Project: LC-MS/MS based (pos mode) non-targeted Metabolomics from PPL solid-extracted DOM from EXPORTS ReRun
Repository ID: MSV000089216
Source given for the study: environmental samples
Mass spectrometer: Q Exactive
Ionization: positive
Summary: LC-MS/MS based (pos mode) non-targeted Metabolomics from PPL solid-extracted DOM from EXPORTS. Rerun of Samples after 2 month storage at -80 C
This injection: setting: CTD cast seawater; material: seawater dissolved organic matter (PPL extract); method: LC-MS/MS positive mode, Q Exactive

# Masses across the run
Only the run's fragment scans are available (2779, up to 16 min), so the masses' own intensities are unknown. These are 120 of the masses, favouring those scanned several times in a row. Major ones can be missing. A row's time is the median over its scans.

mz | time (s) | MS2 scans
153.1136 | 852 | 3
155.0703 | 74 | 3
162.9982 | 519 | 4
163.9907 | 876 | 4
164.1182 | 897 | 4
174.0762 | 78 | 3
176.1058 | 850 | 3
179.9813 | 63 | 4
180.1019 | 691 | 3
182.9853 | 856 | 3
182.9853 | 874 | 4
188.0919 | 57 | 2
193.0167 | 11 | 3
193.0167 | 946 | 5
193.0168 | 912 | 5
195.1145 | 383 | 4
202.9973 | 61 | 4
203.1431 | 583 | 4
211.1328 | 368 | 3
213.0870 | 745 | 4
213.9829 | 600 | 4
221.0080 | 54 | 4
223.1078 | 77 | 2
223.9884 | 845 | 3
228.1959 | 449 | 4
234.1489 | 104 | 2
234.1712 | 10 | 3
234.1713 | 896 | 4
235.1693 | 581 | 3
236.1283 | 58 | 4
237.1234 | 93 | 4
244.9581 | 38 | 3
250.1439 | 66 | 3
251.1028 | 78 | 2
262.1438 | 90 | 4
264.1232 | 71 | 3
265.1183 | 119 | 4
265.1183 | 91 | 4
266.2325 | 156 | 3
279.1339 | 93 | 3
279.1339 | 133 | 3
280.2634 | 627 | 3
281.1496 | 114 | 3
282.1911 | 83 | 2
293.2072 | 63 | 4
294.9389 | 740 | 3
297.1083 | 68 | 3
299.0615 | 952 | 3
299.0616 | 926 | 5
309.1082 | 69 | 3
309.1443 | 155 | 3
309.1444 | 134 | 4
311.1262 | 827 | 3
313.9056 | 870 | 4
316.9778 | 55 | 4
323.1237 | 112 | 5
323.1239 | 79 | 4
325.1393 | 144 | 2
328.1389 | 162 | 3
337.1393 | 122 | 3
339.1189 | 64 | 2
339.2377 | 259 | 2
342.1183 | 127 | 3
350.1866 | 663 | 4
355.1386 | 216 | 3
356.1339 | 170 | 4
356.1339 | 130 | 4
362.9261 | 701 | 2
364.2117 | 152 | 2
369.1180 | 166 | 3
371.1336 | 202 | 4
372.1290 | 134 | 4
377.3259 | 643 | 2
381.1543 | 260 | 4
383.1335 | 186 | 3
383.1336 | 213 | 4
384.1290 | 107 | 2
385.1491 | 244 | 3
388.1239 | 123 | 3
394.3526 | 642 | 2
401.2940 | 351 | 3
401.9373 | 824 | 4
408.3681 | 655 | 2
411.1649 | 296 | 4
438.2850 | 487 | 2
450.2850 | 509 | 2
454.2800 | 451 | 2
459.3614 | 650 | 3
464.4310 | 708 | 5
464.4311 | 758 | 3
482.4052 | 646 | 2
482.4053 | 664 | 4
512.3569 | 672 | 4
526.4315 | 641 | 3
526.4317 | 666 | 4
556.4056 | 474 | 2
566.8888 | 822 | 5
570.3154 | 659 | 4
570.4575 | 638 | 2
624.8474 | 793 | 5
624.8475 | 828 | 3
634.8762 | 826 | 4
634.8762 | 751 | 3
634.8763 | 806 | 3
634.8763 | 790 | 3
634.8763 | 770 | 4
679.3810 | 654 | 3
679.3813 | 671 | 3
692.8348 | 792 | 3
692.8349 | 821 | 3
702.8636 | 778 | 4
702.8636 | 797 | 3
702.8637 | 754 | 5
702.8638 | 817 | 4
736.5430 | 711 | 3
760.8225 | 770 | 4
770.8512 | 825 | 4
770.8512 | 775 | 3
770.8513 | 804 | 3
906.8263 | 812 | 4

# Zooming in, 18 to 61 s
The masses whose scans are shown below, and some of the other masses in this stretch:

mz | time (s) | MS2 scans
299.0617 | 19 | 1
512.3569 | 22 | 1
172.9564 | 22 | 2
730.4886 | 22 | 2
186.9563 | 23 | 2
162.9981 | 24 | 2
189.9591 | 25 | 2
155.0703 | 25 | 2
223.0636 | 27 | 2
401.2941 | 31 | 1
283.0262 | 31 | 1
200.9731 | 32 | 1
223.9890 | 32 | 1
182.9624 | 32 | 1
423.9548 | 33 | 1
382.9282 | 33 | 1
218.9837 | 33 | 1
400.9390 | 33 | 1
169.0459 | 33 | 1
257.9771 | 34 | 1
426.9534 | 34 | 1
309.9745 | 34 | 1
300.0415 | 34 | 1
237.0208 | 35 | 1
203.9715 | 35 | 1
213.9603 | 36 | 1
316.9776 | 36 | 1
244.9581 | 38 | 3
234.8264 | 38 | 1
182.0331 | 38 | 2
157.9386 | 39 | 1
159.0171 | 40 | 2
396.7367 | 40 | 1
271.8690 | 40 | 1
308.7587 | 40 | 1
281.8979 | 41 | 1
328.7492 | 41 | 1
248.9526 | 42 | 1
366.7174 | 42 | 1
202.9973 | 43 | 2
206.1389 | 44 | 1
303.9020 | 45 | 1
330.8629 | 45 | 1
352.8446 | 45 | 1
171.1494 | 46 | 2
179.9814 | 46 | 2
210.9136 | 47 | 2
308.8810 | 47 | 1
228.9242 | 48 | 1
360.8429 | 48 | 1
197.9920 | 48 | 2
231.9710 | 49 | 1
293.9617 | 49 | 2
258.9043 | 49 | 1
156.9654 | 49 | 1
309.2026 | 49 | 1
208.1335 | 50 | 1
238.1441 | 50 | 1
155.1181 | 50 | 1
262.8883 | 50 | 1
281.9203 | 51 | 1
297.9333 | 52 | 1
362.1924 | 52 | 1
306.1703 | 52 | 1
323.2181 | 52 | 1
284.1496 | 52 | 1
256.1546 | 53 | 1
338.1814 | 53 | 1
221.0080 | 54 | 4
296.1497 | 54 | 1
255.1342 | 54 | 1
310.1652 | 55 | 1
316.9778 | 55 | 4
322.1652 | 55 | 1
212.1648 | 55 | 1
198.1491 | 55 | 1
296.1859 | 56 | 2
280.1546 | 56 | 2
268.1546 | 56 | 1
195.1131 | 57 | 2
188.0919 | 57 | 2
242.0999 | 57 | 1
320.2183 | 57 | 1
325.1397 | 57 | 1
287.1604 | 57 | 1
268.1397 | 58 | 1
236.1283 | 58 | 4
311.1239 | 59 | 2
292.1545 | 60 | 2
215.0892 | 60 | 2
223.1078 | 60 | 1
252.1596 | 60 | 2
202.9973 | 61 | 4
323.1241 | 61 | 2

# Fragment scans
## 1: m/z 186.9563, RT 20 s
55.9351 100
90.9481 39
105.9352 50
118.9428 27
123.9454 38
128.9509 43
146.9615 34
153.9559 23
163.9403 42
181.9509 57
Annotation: Reads as inorganic or metal-containing ion. Estimated probability 0.80.

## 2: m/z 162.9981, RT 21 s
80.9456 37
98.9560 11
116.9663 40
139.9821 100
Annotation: Reads as inorganic or metal-containing ion. Estimated probability 0.80.

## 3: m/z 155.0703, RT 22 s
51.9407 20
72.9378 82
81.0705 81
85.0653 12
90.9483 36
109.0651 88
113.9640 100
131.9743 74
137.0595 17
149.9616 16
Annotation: The ion is C8H11O3+. A better scan would help confirm this. Some main peaks are unassigned, so the spectrum may be mixed.

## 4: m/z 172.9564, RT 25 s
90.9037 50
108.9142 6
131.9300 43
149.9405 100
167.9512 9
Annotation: Reads as inorganic or metal-containing ion. Estimated probability 0.80.

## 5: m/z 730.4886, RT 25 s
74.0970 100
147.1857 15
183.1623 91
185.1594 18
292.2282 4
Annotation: Formula candidates: C42H68NO9+, score 0.48. By mass alone: 74.0970 C4H12N+.

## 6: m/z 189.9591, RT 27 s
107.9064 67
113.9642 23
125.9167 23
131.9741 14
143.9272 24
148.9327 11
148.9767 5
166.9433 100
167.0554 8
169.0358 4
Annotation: Reads as inorganic or metal-containing ion. Estimated probability 0.80.

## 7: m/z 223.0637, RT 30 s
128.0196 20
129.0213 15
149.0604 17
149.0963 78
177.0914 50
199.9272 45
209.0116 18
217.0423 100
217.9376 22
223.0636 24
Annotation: Unassigned.

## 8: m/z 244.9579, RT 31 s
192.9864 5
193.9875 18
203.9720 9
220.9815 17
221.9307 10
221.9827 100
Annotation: Reads as inorganic or metal-containing ion. Estimated probability 0.80.

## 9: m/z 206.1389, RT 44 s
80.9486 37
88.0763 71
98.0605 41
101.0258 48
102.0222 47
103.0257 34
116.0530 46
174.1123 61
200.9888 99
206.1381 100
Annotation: The ion is C9H20NO4+. A better scan would help confirm this.

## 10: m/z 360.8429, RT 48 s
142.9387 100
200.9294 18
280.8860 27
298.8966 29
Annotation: Reads as inorganic or metal-containing ion. Estimated probability 0.80.

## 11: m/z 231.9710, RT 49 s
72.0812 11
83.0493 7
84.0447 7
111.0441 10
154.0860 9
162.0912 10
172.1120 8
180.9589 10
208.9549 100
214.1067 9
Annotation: Reads as inorganic or metal-containing ion. A better scan would help confirm this. Estimated probability 0.78.

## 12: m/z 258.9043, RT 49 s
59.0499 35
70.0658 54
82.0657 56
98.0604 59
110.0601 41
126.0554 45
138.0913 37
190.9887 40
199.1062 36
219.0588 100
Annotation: Not annotated.

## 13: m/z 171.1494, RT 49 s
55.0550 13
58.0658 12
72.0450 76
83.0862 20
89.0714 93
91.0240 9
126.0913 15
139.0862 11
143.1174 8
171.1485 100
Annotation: Likely formula C9H18N2O ([M+H]+, ion C9H19N2O+). Estimated probability 0.89.
Chance of each structure for C9H18N2O [M+H]+:
  27% 3-Cyclohexyl-1,1-dimethylurea, CN(C)C(=O)NC1CCCCC1
  73% other
Peak assignments:
  55.0550 = C4H7+
  58.0658 = C3H8N+
  72.0450 = C3H6NO+ (C6H13N lost)
  83.0862 = C6H11+ (C3H8N2O lost)
  89.0714 = C3H9N2O+ (C6H10 lost)
  126.0913 = C7H12NO+ (C2H7N lost)
  143.1174 = C7H15N2O+ (C2H4 lost)
  171.1485 = C9H19N2O+ precursor

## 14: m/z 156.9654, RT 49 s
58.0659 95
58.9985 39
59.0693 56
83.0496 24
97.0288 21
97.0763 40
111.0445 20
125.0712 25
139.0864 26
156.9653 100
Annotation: Unknown.

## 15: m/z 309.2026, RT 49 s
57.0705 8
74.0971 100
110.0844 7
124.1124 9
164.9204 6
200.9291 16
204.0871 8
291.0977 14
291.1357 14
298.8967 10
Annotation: Unknown.

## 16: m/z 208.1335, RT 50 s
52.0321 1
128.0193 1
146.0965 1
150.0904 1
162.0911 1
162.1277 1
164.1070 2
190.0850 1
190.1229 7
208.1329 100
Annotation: The ion is C12H18NO2+. Estimated probability 0.97.
Peak assignments:
  146.0965 = C10H12N+ (C2H6O2 lost)
  162.0911 = C10H12NO+ (C2H6O lost)
  162.1277 = C11H16N+ (CH2O2 lost)
  164.1070 = C10H14NO+ (C2H4O lost)
  190.1229 = C12H16NO+ (H2O lost)
  208.1329 = C12H18NO2+ precursor

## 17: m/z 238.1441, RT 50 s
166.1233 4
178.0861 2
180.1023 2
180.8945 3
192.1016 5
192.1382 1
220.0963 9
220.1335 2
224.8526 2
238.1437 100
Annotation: The ion is C13H20NO3+. Estimated probability 0.93.
Peak assignments:
  166.1233 = C10H16NO+ (C3H4O2 lost)
  178.0861 = C10H12NO2+ (C3H8O lost)
  180.1023 = C10H14NO2+ (C3H6O lost)
  192.1016 = C11H14NO2+ (C2H6O lost)
  192.1382 = C12H18NO+ (CH2O2 lost)
  220.1335 = C13H18NO2+ (H2O lost)
  238.1437 = C13H20NO3+ precursor

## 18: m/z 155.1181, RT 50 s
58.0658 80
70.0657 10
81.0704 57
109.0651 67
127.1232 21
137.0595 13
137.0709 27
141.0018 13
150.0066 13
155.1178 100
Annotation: Likely formula C8H14N2O ([M+H]+, ion C8H15N2O+). Estimated probability 0.81.
Peak assignments:
  58.0658 = C3H8N+ (C5H7NO lost)
  70.0657 = C4H8N+ (C4H7NO lost)
  81.0704 = C6H9+ (C2H6N2O lost)
  109.0651 = C7H9O+ (CH6N2 lost)
  127.1232 = C7H15N2+ (CO lost)
  155.1178 = C8H15N2O+ precursor

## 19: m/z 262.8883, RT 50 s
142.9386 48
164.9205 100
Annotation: Reads as inorganic or metal-containing ion. Estimated probability 0.80.

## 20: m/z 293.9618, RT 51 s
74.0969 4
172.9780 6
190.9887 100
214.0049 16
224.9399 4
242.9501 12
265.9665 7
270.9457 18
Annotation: Reads as inorganic or metal-containing ion. Estimated probability 0.80.

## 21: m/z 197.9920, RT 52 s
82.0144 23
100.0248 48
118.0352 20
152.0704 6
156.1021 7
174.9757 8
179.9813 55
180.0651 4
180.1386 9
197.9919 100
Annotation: Neutral losses: H2O to 179.9813, SO3 to 118.0352.

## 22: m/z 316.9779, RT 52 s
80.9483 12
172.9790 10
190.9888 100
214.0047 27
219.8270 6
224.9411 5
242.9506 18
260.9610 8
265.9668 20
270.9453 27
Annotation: Reads as inorganic or metal-containing ion. Estimated probability 0.80.

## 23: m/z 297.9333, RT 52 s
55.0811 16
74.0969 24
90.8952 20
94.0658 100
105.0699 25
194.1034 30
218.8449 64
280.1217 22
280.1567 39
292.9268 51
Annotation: Reads as inorganic or metal-containing ion. A better scan would help confirm this. Estimated probability 0.78.

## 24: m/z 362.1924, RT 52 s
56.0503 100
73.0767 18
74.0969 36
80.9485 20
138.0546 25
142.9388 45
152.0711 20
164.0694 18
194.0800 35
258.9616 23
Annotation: Likely formula C15H27N3O7 ([M+H]+, ion C15H28N3O7+). A better scan would help confirm this. Estimated probability 0.75.
Peak assignments:
  56.0503 = C3H6N+
  73.0767 = C3H9N2+
  74.0969 = C4H12N+
  138.0546 = C7H8NO2+
  152.0711 = C8H10NO2+

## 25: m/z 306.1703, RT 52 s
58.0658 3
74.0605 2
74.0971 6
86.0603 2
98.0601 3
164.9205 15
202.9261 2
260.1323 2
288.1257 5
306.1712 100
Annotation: Ion formula probably C17H24NO4+. A better scan would help confirm this.

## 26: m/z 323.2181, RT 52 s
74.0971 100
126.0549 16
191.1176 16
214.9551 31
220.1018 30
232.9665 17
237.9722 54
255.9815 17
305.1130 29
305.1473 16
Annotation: By mass alone: 74.0971 C4H12N+.

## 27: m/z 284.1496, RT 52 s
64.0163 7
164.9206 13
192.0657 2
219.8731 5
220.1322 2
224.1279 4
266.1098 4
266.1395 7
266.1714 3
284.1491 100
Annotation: Ion formula probably C14H22NO5+. This ion alone may not settle the call.

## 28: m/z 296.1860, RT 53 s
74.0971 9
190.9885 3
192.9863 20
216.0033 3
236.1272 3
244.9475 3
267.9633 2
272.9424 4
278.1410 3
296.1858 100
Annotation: Ion formula probably C16H26NO4+. A better scan would help confirm this.

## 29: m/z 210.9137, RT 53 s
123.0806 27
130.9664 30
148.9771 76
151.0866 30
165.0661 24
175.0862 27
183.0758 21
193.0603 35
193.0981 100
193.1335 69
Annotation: Not annotated.

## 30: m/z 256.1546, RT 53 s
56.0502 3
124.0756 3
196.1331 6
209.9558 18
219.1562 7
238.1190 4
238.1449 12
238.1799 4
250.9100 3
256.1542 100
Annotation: Ion formula probably C13H22NO4+. Estimated probability 0.64.
Peak assignments:
  56.0502 = C3H6N+
  124.0756 = C7H10NO+
  196.1331 = C11H18NO2+ (C2H4O2 lost)
  238.1449 = C13H20NO3+ (H2O lost)
  256.1542 = C13H22NO4+ precursor

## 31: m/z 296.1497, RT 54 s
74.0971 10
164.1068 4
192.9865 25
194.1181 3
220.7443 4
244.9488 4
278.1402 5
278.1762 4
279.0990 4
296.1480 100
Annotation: Neutral losses: H2O to 278.1402, C5H8O4 to 164.1068. By mass alone: 74.0971 C4H12N+.

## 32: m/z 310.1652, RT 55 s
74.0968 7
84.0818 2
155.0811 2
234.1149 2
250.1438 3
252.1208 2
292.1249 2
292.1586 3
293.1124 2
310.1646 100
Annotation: Ion formula probably C16H24NO5+.

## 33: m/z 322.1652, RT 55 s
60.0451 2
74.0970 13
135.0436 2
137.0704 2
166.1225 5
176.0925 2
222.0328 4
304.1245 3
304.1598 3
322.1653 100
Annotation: Ion formula probably C17H24NO5+. Estimated probability 0.51.
Peak assignments:
  60.0451 = C2H6NO+
  74.0970 = C4H12N+
  135.0436 = C8H7O2+
  166.1225 = C10H16NO+
  176.0925 = C7H14NO4+
  322.1653 = C17H24NO5+ precursor

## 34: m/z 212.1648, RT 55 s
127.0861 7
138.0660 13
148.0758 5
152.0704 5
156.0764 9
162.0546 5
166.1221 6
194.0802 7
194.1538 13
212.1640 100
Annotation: Ion formula probably C12H22NO2+.

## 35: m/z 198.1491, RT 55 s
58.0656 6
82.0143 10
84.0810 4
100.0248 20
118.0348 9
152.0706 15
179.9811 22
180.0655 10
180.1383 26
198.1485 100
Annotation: The ion is C11H20NO2+. May be an in-source fragment.

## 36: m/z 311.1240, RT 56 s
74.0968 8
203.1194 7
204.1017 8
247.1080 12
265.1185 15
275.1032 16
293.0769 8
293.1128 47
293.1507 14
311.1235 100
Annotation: Likely formula C14H18N2O6 ([M+H]+, ion C14H19N2O6+).

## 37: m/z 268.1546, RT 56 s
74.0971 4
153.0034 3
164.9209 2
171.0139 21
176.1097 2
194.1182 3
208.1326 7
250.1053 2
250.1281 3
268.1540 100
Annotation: The ion is C14H22NO4+. A better scan would help confirm this.

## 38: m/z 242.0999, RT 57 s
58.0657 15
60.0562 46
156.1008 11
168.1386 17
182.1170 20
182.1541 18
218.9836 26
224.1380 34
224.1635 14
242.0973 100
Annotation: Ion formula probably C9H17NNaO5+. This ion alone may not settle the call.

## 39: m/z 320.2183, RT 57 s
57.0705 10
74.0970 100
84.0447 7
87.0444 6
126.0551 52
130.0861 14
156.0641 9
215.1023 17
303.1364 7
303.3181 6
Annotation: Formula candidates: C14H30N3O5+, score 0.38. By mass alone: 130.0861 C6H12NO2+, 126.0551 C6H8NO2+, 87.0444 C4H7O2+, 84.0447 C4H6NO+, 74.0970 C4H12N+, 57.0705 C4H9+.

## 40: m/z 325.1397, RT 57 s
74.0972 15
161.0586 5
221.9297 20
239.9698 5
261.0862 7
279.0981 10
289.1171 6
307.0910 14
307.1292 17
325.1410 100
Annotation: Ion formula probably C15H21N2O6+. A better scan would help confirm this.

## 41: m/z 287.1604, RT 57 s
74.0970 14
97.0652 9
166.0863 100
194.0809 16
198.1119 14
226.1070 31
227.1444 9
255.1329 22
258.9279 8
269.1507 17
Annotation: Neutral losses: H2O to 269.1507. By mass alone: 97.0652 C6H9O+, 74.0970 C4H12N+.

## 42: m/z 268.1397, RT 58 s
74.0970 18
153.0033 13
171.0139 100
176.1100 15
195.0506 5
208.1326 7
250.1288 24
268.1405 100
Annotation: Neutral losses: H2O to 250.1288. By mass alone: 74.0970 C4H12N+.

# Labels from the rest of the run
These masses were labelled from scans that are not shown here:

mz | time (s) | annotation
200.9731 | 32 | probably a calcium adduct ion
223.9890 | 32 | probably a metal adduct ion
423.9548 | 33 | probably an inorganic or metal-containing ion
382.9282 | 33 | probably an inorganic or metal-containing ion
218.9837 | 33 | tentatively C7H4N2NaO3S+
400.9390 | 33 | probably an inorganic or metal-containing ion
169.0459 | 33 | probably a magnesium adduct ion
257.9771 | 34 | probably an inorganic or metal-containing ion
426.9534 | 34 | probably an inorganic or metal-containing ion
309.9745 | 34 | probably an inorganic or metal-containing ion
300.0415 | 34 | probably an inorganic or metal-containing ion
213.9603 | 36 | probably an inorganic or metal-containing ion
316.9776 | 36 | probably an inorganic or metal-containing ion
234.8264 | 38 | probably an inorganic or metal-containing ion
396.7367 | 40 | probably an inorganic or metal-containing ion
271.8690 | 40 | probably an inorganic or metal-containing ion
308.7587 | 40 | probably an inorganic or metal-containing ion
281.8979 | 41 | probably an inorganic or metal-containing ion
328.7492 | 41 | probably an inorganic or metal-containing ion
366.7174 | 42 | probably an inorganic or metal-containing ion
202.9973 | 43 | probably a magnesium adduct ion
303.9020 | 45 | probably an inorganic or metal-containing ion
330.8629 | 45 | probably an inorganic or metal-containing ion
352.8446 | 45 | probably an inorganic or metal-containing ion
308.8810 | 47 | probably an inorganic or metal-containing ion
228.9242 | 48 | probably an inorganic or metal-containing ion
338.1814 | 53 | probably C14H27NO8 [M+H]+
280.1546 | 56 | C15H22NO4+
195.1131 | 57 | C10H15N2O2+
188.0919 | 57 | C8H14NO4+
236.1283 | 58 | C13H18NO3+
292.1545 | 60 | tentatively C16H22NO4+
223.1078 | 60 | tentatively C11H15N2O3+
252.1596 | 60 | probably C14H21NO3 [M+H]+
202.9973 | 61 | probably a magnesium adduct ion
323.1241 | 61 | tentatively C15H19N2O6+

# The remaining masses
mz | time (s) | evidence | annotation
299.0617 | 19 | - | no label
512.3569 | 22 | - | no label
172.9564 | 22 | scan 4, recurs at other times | probably an inorganic or metal-containing ion (perhaps background, or a peak's tail)
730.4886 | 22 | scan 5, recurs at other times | no label (perhaps background, or a peak's tail)
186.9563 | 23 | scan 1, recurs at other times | probably an inorganic or metal-containing ion (perhaps background, or a peak's tail)
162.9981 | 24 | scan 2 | probably an inorganic or metal-containing ion
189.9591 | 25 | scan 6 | probably an inorganic or metal-containing ion
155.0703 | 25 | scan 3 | probably C8H11O3+ (the spectrum may be mixed)
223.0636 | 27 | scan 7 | no label
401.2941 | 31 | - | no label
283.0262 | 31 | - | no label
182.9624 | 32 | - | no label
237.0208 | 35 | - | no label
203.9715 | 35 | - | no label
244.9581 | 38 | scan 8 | probably an inorganic or metal-containing ion
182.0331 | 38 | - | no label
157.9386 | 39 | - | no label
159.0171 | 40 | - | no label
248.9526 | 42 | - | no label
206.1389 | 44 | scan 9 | probably C9H20NO4+
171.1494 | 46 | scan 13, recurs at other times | probably C9H18N2O [M+H]+ (perhaps background, or a peak's tail)
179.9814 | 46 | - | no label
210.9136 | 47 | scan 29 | no label
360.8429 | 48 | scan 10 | probably an inorganic or metal-containing ion
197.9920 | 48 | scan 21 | no label
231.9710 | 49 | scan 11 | probably an inorganic or metal-containing ion
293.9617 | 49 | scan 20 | probably an inorganic or metal-containing ion
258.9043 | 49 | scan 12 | no label
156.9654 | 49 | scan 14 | no label
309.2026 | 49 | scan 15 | no label
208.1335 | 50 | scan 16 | C12H18NO2+
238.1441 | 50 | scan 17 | C13H20NO3+
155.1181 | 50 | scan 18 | probably C8H14N2O [M+H]+
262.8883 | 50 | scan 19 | probably an inorganic or metal-containing ion
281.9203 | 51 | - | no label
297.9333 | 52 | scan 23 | probably an inorganic or metal-containing ion
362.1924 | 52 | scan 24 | probably C15H27N3O7 [M+H]+
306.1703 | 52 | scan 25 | tentatively C17H24NO4+
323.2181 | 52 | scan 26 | no label
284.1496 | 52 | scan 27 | tentatively C14H22NO5+
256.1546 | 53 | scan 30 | tentatively C13H22NO4+
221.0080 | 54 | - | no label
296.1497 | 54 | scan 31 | no label
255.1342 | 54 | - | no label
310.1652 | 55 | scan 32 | tentatively C16H24NO5+
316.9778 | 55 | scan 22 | probably an inorganic or metal-containing ion
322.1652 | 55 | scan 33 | tentatively C17H24NO5+
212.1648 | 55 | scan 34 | tentatively C12H22NO2+
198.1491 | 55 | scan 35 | probably C11H20NO2+
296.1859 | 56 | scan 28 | tentatively C16H26NO4+
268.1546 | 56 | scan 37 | probably C14H22NO4+
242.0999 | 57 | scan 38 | tentatively C9H17NNaO5+
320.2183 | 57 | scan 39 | no label
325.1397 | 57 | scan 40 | tentatively C15H21N2O6+
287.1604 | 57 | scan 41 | no label
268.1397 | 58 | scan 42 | no label
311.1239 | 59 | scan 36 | probably C14H18N2O6 [M+H]+
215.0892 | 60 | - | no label